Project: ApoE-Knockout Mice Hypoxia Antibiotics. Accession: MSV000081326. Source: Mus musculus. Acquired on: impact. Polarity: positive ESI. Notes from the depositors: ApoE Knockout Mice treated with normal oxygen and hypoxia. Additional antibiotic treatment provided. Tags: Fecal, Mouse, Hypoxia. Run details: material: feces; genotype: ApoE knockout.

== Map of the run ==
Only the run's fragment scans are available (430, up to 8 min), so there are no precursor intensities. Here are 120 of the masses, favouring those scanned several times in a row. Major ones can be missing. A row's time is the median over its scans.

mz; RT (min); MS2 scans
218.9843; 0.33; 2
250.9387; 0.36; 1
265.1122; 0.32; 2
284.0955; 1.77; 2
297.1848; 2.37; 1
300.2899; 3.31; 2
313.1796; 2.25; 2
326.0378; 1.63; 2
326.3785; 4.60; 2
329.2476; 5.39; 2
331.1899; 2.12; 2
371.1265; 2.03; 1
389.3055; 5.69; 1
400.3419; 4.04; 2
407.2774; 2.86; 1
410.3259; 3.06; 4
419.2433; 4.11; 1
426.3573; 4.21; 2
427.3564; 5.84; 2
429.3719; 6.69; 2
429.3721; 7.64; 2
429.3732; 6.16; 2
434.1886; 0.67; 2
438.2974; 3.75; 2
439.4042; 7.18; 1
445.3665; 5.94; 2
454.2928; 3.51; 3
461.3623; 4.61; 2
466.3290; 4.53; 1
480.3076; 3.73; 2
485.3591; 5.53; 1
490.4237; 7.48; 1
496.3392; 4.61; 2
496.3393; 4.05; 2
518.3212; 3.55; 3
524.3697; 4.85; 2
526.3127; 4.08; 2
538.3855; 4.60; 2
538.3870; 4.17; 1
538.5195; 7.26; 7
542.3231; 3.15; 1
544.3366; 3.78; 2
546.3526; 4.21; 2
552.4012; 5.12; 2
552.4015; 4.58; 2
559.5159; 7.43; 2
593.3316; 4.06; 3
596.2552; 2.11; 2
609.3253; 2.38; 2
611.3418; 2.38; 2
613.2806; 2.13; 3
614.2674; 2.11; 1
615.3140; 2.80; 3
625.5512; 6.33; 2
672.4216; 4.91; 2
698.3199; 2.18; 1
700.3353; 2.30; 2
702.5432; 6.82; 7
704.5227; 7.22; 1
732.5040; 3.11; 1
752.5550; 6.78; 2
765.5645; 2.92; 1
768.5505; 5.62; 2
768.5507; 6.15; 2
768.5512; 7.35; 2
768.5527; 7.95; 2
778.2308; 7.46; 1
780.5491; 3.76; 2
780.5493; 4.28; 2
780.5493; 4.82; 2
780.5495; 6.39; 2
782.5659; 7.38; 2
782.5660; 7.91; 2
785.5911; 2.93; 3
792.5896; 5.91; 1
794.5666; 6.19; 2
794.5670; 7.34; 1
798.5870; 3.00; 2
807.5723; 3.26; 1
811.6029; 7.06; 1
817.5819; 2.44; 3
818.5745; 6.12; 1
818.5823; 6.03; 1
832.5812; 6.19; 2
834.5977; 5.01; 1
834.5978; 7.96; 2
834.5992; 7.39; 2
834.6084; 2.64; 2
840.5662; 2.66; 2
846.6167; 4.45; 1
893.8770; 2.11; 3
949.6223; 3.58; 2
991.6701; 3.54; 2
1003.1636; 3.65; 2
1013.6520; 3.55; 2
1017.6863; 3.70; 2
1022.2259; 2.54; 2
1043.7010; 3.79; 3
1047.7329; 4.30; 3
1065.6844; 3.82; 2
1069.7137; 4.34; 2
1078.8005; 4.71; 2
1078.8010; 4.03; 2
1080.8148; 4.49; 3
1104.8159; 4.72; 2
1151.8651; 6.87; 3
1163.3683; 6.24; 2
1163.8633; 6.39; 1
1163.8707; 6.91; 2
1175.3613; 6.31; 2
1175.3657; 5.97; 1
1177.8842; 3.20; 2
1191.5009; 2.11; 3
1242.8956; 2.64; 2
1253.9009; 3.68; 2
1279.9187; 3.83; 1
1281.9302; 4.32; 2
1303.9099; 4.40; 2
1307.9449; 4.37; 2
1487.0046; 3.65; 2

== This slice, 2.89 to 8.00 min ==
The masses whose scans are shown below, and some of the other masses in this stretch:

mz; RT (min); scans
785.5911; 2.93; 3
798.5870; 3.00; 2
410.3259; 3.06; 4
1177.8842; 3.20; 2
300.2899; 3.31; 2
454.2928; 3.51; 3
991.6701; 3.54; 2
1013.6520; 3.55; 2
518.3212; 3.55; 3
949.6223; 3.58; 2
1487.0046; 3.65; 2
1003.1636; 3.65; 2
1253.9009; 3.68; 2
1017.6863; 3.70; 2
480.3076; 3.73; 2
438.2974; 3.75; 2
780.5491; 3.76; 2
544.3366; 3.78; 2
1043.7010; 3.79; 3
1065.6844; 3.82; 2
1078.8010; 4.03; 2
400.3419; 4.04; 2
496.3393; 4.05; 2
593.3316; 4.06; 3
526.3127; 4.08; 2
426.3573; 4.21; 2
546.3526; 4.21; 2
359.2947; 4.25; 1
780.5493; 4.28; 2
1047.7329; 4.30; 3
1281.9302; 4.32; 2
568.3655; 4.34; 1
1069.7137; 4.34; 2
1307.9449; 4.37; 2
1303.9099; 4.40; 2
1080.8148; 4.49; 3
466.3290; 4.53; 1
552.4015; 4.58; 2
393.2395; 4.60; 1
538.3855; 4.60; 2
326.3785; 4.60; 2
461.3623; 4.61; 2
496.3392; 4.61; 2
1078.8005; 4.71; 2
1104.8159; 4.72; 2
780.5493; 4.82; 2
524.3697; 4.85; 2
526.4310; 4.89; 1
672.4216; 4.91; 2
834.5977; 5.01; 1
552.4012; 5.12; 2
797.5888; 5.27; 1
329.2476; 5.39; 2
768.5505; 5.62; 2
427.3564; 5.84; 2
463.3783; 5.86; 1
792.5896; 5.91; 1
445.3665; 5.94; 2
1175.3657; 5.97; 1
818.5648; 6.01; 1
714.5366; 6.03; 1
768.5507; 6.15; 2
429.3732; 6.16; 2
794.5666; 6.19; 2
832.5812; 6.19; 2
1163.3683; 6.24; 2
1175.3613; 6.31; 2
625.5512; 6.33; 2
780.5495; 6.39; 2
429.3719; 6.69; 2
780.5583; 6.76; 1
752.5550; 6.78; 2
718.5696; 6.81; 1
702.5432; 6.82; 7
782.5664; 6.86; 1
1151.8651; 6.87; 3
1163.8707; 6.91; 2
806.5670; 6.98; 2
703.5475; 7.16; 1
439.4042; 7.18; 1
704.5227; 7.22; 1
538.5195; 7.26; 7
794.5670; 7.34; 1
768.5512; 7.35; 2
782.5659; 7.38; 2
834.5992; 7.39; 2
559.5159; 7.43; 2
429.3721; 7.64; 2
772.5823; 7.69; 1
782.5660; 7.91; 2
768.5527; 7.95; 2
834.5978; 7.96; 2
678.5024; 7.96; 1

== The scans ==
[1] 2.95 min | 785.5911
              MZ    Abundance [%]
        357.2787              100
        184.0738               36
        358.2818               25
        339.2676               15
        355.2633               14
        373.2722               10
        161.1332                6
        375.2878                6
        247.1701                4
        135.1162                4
[2M+H]+ of C24H40O4. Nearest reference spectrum Deoxycholic acid, CC(CCC(=O)O)C1CCC2C3CCC4CC(O)CCC4(C)C3CC(O)C12C; the fit is partial, so an isomer is as likely. Alternative with the same formula: CC(CCC(=O)O)C1CCC2C3CCC4CC(O)CC(O)C4(C)C3CCC12C.
Peak formulas, by exact mass:
  357.2787 C24H37O2+
  339.2676 C24H35O+
  247.1701 C16H23O2+
  161.1332 C12H17+
  135.1162 C10H15+

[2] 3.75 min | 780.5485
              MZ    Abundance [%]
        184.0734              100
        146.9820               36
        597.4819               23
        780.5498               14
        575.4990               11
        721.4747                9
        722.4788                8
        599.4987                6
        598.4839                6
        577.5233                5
Best ion formula, uncertain: C42H80NNaO8P+. Class: Glycerophospholipids.
Peak formulas, by exact mass:
  780.5498 C42H80NNaO8P+ precursor
  722.4788 C38H70NNaO8P+ (C4H10 lost)
  146.9820 C2H5NaO4P+

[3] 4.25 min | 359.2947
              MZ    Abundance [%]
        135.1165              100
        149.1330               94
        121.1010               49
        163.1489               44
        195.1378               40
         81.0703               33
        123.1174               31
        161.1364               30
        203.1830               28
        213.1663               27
Ion formula C24H39O2+; adduct and structure open.
Peak formulas, by exact mass:
  195.1378 C12H19O2+ (C12H20 lost)
  163.1489 C12H19+ (C12H20O2 lost)
  149.1330 C11H17+
  135.1165 C10H15+
  123.1174 C9H15+
  121.1010 C9H13+
  81.0703 C6H9+

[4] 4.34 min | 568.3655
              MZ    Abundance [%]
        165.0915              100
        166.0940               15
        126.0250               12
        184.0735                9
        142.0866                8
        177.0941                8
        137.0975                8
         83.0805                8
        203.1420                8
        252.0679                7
Best ion formula, uncertain: C31H54NO6S+.
Peak formulas, by exact mass:
  252.0679 C12H14NO3S+
  177.0941 C8H17O2S+
  165.0915 C10H13O2+
  142.0866 C7H12NO2+

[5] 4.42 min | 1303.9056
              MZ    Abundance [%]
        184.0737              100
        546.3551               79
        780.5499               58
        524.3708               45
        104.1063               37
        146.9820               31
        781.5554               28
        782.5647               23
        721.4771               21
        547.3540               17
Small ions: 104.1063 C5H14NO+.

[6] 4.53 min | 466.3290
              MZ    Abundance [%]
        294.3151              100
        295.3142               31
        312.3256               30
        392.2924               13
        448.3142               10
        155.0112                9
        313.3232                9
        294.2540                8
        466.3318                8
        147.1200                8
Probably LPE O-18:1, C23H48NO6P, as [M+H]+. This scan alone may not settle the call.
Peak formulas, by exact mass:
  466.3318 C23H49NO6P+ precursor
  392.2924 C20H43NO4P+ (C3H6O2 lost)
  312.3256 C20H42NO+ (C3H7O5P lost)
  294.3151 C20H40N+ (C3H9O6P lost)
  155.0112 C3H8O5P+

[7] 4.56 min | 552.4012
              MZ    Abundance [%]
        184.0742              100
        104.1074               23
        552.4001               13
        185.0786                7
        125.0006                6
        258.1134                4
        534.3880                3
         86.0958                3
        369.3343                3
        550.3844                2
[M+H]+ of LPC 20:0, C28H58NO7P (rule-based lipid annotation). Branching and the place of the chain on the backbone are not determined.
Peak formulas, by exact mass:
  552.4001 C28H59NO7P+ precursor
  125.0006 C2H6O4P+
  104.1074 C5H14NO+

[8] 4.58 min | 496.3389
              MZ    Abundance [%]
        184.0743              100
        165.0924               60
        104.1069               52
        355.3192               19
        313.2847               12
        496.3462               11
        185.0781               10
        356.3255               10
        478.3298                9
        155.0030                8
Ion formula C24H51NO7P+; adduct and structure open. Class: Glycerophospholipids.
Peak formulas, by exact mass:
  496.3462 C24H51NO7P+ precursor
  478.3298 C24H49NO6P+ (H2O lost)
  104.1069 C5H14NO+

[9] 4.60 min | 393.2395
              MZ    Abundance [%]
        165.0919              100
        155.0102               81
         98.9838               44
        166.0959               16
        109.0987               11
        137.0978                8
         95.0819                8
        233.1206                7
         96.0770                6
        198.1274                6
Best ion formula, uncertain: C19H38O6P+. This scan alone may not settle the call.
Peak formulas, by exact mass:
  165.0919 C10H13O2+
  155.0102 C3H8O5P+
  98.9838 H4O4P+

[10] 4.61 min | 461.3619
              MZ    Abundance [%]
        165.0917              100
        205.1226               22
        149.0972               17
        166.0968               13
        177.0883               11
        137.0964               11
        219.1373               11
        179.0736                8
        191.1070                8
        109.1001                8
C29H49O4+; most likely C29H48O4 as [M+H]+. No structure assigned.
Peak formulas, by exact mass:
  219.1373 C14H19O2+
  205.1226 C13H17O2+
  191.1070 C12H15O2+
  165.0917 C10H13O2+
  149.0972 C10H13O+
  137.0964 C9H13O+

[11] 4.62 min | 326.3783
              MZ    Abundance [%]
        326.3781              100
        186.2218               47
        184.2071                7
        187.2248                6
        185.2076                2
Likely Didecyl-dimethylammonium, CCCCCCCCCC[N+](C)(C)CCCCCCCCCC or a close isomer (C22H48N, [M]+). This scan alone may not settle the call.
Peak formulas, by exact mass:
  326.3781 C22H48N+ precursor
  186.2218 C12H28N+ (C10H20 lost)
  184.2071 C12H26N+ (C10H22 lost)
Possible structures for C22H48N [M]+ (probability):
  Didecyl-dimethylammonium, CCCCCCCCCC[N+](C)(C)CCCCCCCCCC 0.27
  not listed 0.73

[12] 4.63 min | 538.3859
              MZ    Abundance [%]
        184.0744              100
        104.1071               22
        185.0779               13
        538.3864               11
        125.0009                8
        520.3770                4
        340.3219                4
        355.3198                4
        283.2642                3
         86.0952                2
Lipid: LPC 19:0 (C27H56NO7P, [M+H]+). The spectrum gives chain length, not branching or attachment site.
Peak formulas, by exact mass:
  538.3864 C27H57NO7P+ precursor
  520.3770 C27H55NO6P+ (H2O lost)
  340.3219 C21H42NO2+ (C6H15O5P lost)
  125.0009 C2H6O4P+
  104.1071 C5H14NO+

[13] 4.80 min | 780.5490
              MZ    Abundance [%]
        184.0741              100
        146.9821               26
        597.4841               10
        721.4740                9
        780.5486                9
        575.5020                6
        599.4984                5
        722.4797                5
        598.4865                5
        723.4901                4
Best ion formula, uncertain: C42H80NNaO8P+.
Peak formulas, by exact mass:
  780.5486 C42H80NNaO8P+ precursor
  146.9821 C2H5NaO4P+

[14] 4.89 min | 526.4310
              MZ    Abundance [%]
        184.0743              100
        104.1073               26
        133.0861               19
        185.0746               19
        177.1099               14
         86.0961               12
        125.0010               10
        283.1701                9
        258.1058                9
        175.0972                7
Small ions: 104.1073 C5H14NO+, 86.0961 C5H12N+.

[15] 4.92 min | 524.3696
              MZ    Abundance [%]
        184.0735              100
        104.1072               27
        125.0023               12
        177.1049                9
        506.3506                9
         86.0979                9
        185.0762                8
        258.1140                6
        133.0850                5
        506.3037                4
Level 3: LPC 18:0 | C26H54NO7P | [M+H]+. Branching and the place of the chain on the backbone are not determined.
Peak formulas, by exact mass:
  104.1072 C5H14NO+

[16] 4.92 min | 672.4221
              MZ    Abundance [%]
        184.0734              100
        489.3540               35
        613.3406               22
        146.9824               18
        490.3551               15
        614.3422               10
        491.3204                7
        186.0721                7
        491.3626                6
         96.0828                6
Best ion formula, uncertain: C33H64NNaO9P+. This scan alone may not settle the call.
Peak formulas, by exact mass:
  491.3626 C28H53NaO3P+ (C5H11NO6 lost)
  489.3540 C28H50NaO5+ (C5H14NO4P lost)
  146.9824 C2H5NaO4P+

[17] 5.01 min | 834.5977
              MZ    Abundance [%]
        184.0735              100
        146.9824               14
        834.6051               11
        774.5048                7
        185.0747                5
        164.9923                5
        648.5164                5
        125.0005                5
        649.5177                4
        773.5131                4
C48H85NO8P+; most likely C48H84NO8P as [M+H]+. No structure assigned.
Peak formulas, by exact mass:
  834.6051 C48H85NO8P+ precursor
  648.5164 C39H71NO4P+ (C9H14O4 lost)
  125.0005 C2H6O4P+

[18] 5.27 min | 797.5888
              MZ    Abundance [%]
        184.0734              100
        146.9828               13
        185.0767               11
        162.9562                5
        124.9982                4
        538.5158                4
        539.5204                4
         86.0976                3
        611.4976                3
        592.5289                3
Best ion formula, uncertain: C45H83NO8P+.

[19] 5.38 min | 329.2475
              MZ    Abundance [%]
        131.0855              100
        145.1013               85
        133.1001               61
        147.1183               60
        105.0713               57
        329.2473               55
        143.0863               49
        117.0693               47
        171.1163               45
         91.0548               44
Ion formula C22H33O2+; adduct and structure open.
Peak formulas, by exact mass:
  329.2473 C22H33O2+ precursor
  171.1163 C13H15+ (C9H18O2 lost)
  145.1013 C11H13+ (C11H20O2 lost)
  143.0863 C11H11+ (C11H22O2 lost)
  131.0855 C10H11+ (C12H22O2 lost)
  117.0693 C9H9+
  91.0548 C7H7+

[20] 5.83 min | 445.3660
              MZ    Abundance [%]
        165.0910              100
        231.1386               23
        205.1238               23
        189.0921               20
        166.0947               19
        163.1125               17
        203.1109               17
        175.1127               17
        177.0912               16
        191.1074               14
Ion formula C29H49O3+; adduct and structure open.
Peak formulas, by exact mass:
  231.1386 C15H19O2+
  205.1238 C13H17O2+
  191.1074 C12H15O2+
  189.0921 C12H13O2+
  177.0912 C11H13O2+
  175.1127 C12H15O+
  165.0910 C10H13O2+
  163.1125 C11H15O+

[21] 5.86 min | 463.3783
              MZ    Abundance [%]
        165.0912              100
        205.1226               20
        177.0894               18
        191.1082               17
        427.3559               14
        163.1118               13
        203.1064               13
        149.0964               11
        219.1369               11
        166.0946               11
C29H51O4+; most likely C29H50O4 as [M+H]+. No structure assigned.
Peak formulas, by exact mass:
  427.3559 C29H47O2+ (2 H2O lost)
  205.1226 C13H17O2+
  203.1064 C13H15O2+
  165.0912 C10H13O2+
  163.1118 C11H15O+
  149.0964 C10H13O+
Possible structures for C29H50O4 [M+H]+ (probability):
  Cc1c(C)c2c(c(C)c1O)CCC(C)(CCCC(C)CCCC(C)(O)CCCC(C)(C)O)O2 0.22
  Cc1c(C)c2c(c(C)c1O)CCC(C)(CCCC(C)CC(O)CC(C)CCCC(C)(C)O)O2 0.05
  CC1=C(C)C(=O)C(CCC(C)(O)CCCC(C)CCCC(C)CCCC(C)CO)=C(C)C1=O 0.04
  not listed 0.69

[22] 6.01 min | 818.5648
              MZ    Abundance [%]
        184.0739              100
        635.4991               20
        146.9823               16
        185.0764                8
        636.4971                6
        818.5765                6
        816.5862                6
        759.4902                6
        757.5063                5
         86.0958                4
Ion formula C45H82NNaO8P+; adduct and structure open. Another ion of the same compound would help confirm this.
Peak formulas, by exact mass:
  818.5765 C45H82NNaO8P+ precursor
  146.9823 C2H5NaO4P+
  86.0958 C5H12N+

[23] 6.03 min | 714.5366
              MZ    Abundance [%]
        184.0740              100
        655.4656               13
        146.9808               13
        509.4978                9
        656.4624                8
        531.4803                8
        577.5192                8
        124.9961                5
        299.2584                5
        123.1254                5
Precursor loses C3H9N to 655.4656. Ranked ion formulas (unconfirmed): C38H78NNaO7P+, score 0.16.

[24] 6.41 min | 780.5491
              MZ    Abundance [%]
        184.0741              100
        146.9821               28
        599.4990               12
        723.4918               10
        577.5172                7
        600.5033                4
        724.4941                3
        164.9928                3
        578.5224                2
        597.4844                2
[M+H]+ of PC 36:5, C44H78NO8P.
Peak formulas, by exact mass:
  577.5172 C37H69O4+

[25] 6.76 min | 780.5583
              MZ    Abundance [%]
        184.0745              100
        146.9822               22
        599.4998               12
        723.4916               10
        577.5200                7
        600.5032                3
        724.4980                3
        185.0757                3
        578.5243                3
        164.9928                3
[M+H]+ of PC 36:5, C44H78NO8P.
Peak formulas, by exact mass:
  577.5200 C37H69O4+

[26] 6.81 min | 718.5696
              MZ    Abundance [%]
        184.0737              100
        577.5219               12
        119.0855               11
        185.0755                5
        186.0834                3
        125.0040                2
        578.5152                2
ether phosphatidylcholine; PC O-32:1; C40H80NO7P; [M+H]+.
Peak formulas, by exact mass:
  577.5219 C37H69O4+
  119.0855 C9H11+

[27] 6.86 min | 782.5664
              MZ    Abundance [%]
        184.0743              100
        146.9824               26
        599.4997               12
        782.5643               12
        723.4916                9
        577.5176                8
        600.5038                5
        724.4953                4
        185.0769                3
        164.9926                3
Ion formula C42H82NNaO8P+; adduct and structure open. Class: Glycerophospholipids.
Peak formulas, by exact mass:
  782.5643 C42H82NNaO8P+ precursor
  723.4916 C39H73NaO8P+ (C3H9N lost)
  146.9824 C2H5NaO4P+

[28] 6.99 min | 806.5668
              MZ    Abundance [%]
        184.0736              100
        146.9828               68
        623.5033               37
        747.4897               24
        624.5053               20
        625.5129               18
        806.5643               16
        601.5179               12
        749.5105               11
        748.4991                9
C46H81NO8P+; most likely C46H80NO8P as [M+H]+. No structure assigned.
Peak formulas, by exact mass:
  806.5643 C46H81NO8P+ precursor
  749.5105 C43H74O8P+ (C3H7N lost)
  601.5179 C39H69O4+

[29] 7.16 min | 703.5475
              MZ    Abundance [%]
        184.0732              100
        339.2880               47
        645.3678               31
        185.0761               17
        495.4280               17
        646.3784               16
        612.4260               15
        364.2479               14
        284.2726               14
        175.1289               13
Best ion formula, uncertain: C39H77NO7P+. The selected precursor is its M+1 isotope peak.

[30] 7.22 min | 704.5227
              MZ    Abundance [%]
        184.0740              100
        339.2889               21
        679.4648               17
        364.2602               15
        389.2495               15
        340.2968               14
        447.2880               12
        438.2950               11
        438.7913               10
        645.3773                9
Probably PC 30:1, C38H74NO8P, as [M+H]+.
Peak formulas, by exact mass:
  447.2880 C23H44O6P+
  364.2602 C18H39NO4P+
  339.2889 C21H39O3+

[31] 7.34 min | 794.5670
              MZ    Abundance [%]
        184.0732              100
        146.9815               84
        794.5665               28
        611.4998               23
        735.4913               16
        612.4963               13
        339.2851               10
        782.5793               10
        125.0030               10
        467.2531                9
C45H81NO8P+; most likely C45H80NO8P as [M+H]+. No structure assigned.

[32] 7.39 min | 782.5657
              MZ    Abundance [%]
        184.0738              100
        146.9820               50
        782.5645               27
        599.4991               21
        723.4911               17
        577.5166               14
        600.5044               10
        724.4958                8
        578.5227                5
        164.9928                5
Ion formula C42H82NNaO8P+; adduct and structure open.
Peak formulas, by exact mass:
  782.5645 C42H82NNaO8P+ precursor
  723.4911 C39H73NaO8P+ (C3H9N lost)
  577.5166 C35H70NaO4+
  164.9928 C2H7NaO5P+
  146.9820 C2H5NaO4P+

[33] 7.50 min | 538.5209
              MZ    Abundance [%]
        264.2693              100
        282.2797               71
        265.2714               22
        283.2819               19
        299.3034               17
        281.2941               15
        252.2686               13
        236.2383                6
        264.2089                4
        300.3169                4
Lipid: Cer 18:1;O2/16:0 (C34H67NO3, [M+H]+).
Peak formulas, by exact mass:
  282.2797 C18H36NO+
  264.2693 C18H34N+
  252.2686 C17H34N+
  236.2383 C16H30N+

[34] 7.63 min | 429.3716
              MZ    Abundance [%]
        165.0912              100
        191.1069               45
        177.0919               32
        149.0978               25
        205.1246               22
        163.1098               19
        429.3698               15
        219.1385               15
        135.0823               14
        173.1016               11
Ion formula C29H49O2+; adduct and structure open.
Peak formulas, by exact mass:
  429.3698 C29H49O2+ precursor
  219.1385 C14H19O2+
  191.1069 C12H15O2+
  177.0919 C11H13O2+
  165.0912 C10H13O2+

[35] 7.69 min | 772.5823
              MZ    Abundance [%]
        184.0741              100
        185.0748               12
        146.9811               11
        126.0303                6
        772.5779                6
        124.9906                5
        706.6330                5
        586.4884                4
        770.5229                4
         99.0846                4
C43H83NO8P+; most likely C43H82NO8P as [M+H]+. No structure assigned.

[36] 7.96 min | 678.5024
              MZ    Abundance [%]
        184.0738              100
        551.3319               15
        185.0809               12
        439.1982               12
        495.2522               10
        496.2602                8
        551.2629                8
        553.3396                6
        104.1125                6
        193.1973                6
Fragments are those of a phosphatidylcholine. Mass fits PC 28:0, C36H72NO8P, as [M+H]+.
Peak formulas, by exact mass:
  185.0809 C9H13O4+

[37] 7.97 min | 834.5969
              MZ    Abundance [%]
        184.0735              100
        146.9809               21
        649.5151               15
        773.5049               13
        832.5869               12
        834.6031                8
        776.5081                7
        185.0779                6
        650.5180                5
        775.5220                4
[M+H]+ of PC 40:6, C48H84NO8P.
Peak formulas, by exact mass:
  834.6031 C48H85NO8P+ precursor
  649.5151 C36H74O7P+ (C12H11NO lost)

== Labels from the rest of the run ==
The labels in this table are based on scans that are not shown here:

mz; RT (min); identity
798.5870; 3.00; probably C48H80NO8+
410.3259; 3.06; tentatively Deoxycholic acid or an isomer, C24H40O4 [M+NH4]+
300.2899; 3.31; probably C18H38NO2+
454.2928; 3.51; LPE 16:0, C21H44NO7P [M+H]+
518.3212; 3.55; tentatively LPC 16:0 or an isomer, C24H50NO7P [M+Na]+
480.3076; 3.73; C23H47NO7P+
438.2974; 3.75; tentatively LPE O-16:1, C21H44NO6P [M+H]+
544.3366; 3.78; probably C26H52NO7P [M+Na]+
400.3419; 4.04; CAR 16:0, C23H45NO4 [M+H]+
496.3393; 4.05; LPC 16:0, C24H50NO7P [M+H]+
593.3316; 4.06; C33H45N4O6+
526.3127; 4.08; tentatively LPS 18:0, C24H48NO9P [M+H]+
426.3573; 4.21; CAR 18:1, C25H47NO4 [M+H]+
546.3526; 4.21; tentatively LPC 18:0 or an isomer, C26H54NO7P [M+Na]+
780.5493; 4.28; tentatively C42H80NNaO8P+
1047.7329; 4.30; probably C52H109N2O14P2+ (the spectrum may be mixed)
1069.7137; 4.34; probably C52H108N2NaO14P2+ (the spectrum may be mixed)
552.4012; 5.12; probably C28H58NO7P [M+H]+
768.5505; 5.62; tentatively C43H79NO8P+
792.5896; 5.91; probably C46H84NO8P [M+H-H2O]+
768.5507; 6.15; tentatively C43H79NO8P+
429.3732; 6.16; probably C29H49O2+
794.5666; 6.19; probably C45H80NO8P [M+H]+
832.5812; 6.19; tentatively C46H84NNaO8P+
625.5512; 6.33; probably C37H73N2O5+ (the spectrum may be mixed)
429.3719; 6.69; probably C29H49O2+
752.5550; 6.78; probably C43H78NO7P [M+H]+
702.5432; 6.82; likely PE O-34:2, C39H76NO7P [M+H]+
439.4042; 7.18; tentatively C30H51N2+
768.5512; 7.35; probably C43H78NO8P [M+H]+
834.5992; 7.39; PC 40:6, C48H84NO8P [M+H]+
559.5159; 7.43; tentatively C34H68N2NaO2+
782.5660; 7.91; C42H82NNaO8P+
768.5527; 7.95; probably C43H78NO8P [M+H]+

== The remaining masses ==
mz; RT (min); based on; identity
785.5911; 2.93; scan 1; tentatively Deoxycholic acid or an isomer, C24H40O4 [2M+H]+
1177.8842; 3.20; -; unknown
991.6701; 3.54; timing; probably [2M+H]+ of the molecule that gives 518.3212 (tentatively LPC 16:0 or an isomer)
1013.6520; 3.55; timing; probably [2M+Na]+ of the molecule that gives 518.3212 (tentatively LPC 16:0 or an isomer)
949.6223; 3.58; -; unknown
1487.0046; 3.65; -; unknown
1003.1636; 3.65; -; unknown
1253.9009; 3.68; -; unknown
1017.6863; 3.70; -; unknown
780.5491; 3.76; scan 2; tentatively C42H80NNaO8P+
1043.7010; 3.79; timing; probably [2M+H]+ of the molecule that gives 544.3366 (C26H52NO7P)
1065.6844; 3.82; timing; probably [2M+Na]+ of the molecule that gives 544.3366 (C26H52NO7P)
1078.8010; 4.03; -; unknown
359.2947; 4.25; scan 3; C24H39O2+
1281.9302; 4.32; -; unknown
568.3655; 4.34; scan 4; tentatively C31H54NO6S+
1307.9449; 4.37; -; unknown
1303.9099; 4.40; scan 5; unknown
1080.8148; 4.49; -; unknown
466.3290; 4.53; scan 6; likely LPE O-18:1, C23H48NO6P [M+H]+
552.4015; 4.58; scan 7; LPC 20:0, C28H58NO7P [M+H]+
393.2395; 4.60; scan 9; tentatively C19H38O6P+
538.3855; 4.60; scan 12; LPC 19:0, C27H56NO7P [M+H]+
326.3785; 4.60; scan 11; likely Didecyl-dimethylammonium or an isomer, C22H48N [M]+, usually a lab contaminant
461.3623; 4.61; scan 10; probably C29H48O4 [M+H]+
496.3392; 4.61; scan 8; C24H51NO7P+
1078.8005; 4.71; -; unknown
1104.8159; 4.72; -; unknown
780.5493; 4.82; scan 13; tentatively C42H80NNaO8P+
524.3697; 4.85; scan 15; LPC 18:0, C26H54NO7P [M+H]+
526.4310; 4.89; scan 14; unknown
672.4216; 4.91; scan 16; tentatively C33H64NNaO9P+
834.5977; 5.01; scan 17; probably C48H84NO8P [M+H]+
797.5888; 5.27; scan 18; perhaps an isotope peak of C45H83NO8P+
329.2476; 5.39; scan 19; C22H33O2+
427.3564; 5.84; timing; probably [M+H-2H2O]+ of the molecule that gives 463.3783 (C29H50O4)
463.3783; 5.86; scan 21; probably C29H50O4 [M+H]+
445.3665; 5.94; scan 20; C29H49O3+
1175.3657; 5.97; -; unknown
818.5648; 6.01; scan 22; probably C45H82NNaO8P+
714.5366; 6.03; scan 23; unknown
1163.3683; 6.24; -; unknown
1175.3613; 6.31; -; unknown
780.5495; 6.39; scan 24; PC 36:5, C44H78NO8P [M+H]+
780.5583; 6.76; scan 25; PC 36:5, C44H78NO8P [M+H]+
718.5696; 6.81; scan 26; PC O-32:1, C40H80NO7P [M+H]+
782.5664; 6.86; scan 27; C42H82NNaO8P+
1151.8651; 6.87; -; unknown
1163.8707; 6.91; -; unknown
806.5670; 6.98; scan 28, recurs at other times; probably C46H80NO8P [M+H]+ (perhaps background, or a peak's tail)
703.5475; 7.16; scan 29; perhaps an isotope peak of C39H77NO7P+
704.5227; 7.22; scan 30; likely PC 30:1, C38H74NO8P [M+H]+
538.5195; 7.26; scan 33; Cer 18:1;O2/16:0, C34H67NO3 [M+H]+
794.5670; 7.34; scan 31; probably C45H80NO8P [M+H]+
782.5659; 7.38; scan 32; C42H82NNaO8P+
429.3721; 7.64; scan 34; C29H49O2+
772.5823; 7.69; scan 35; probably C43H82NO8P [M+H]+
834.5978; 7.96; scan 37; PC 40:6, C48H84NO8P [M+H]+
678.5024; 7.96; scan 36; PC 28:0, C36H72NO8P [M+H]+

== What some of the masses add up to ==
- At 3.55 min, 3 masses probably come from one molecule, tentatively LPC 16:0 or an isomer (C24H50NO7P): 518.3212 [M+Na]+, 991.6701 [2M+H]+ and 1013.6520 [2M+Na]+.
- At 3.78 min, 3 masses probably come from one molecule, C26H52NO7P: 544.3366 [M+Na]+, 1043.7010 [2M+H]+ and 1065.6844 [2M+Na]+.
- At 5.86 min, 2 masses probably come from one molecule, C29H50O4: 463.3783 [M+H]+ and 427.3564 [M+H-2H2O]+.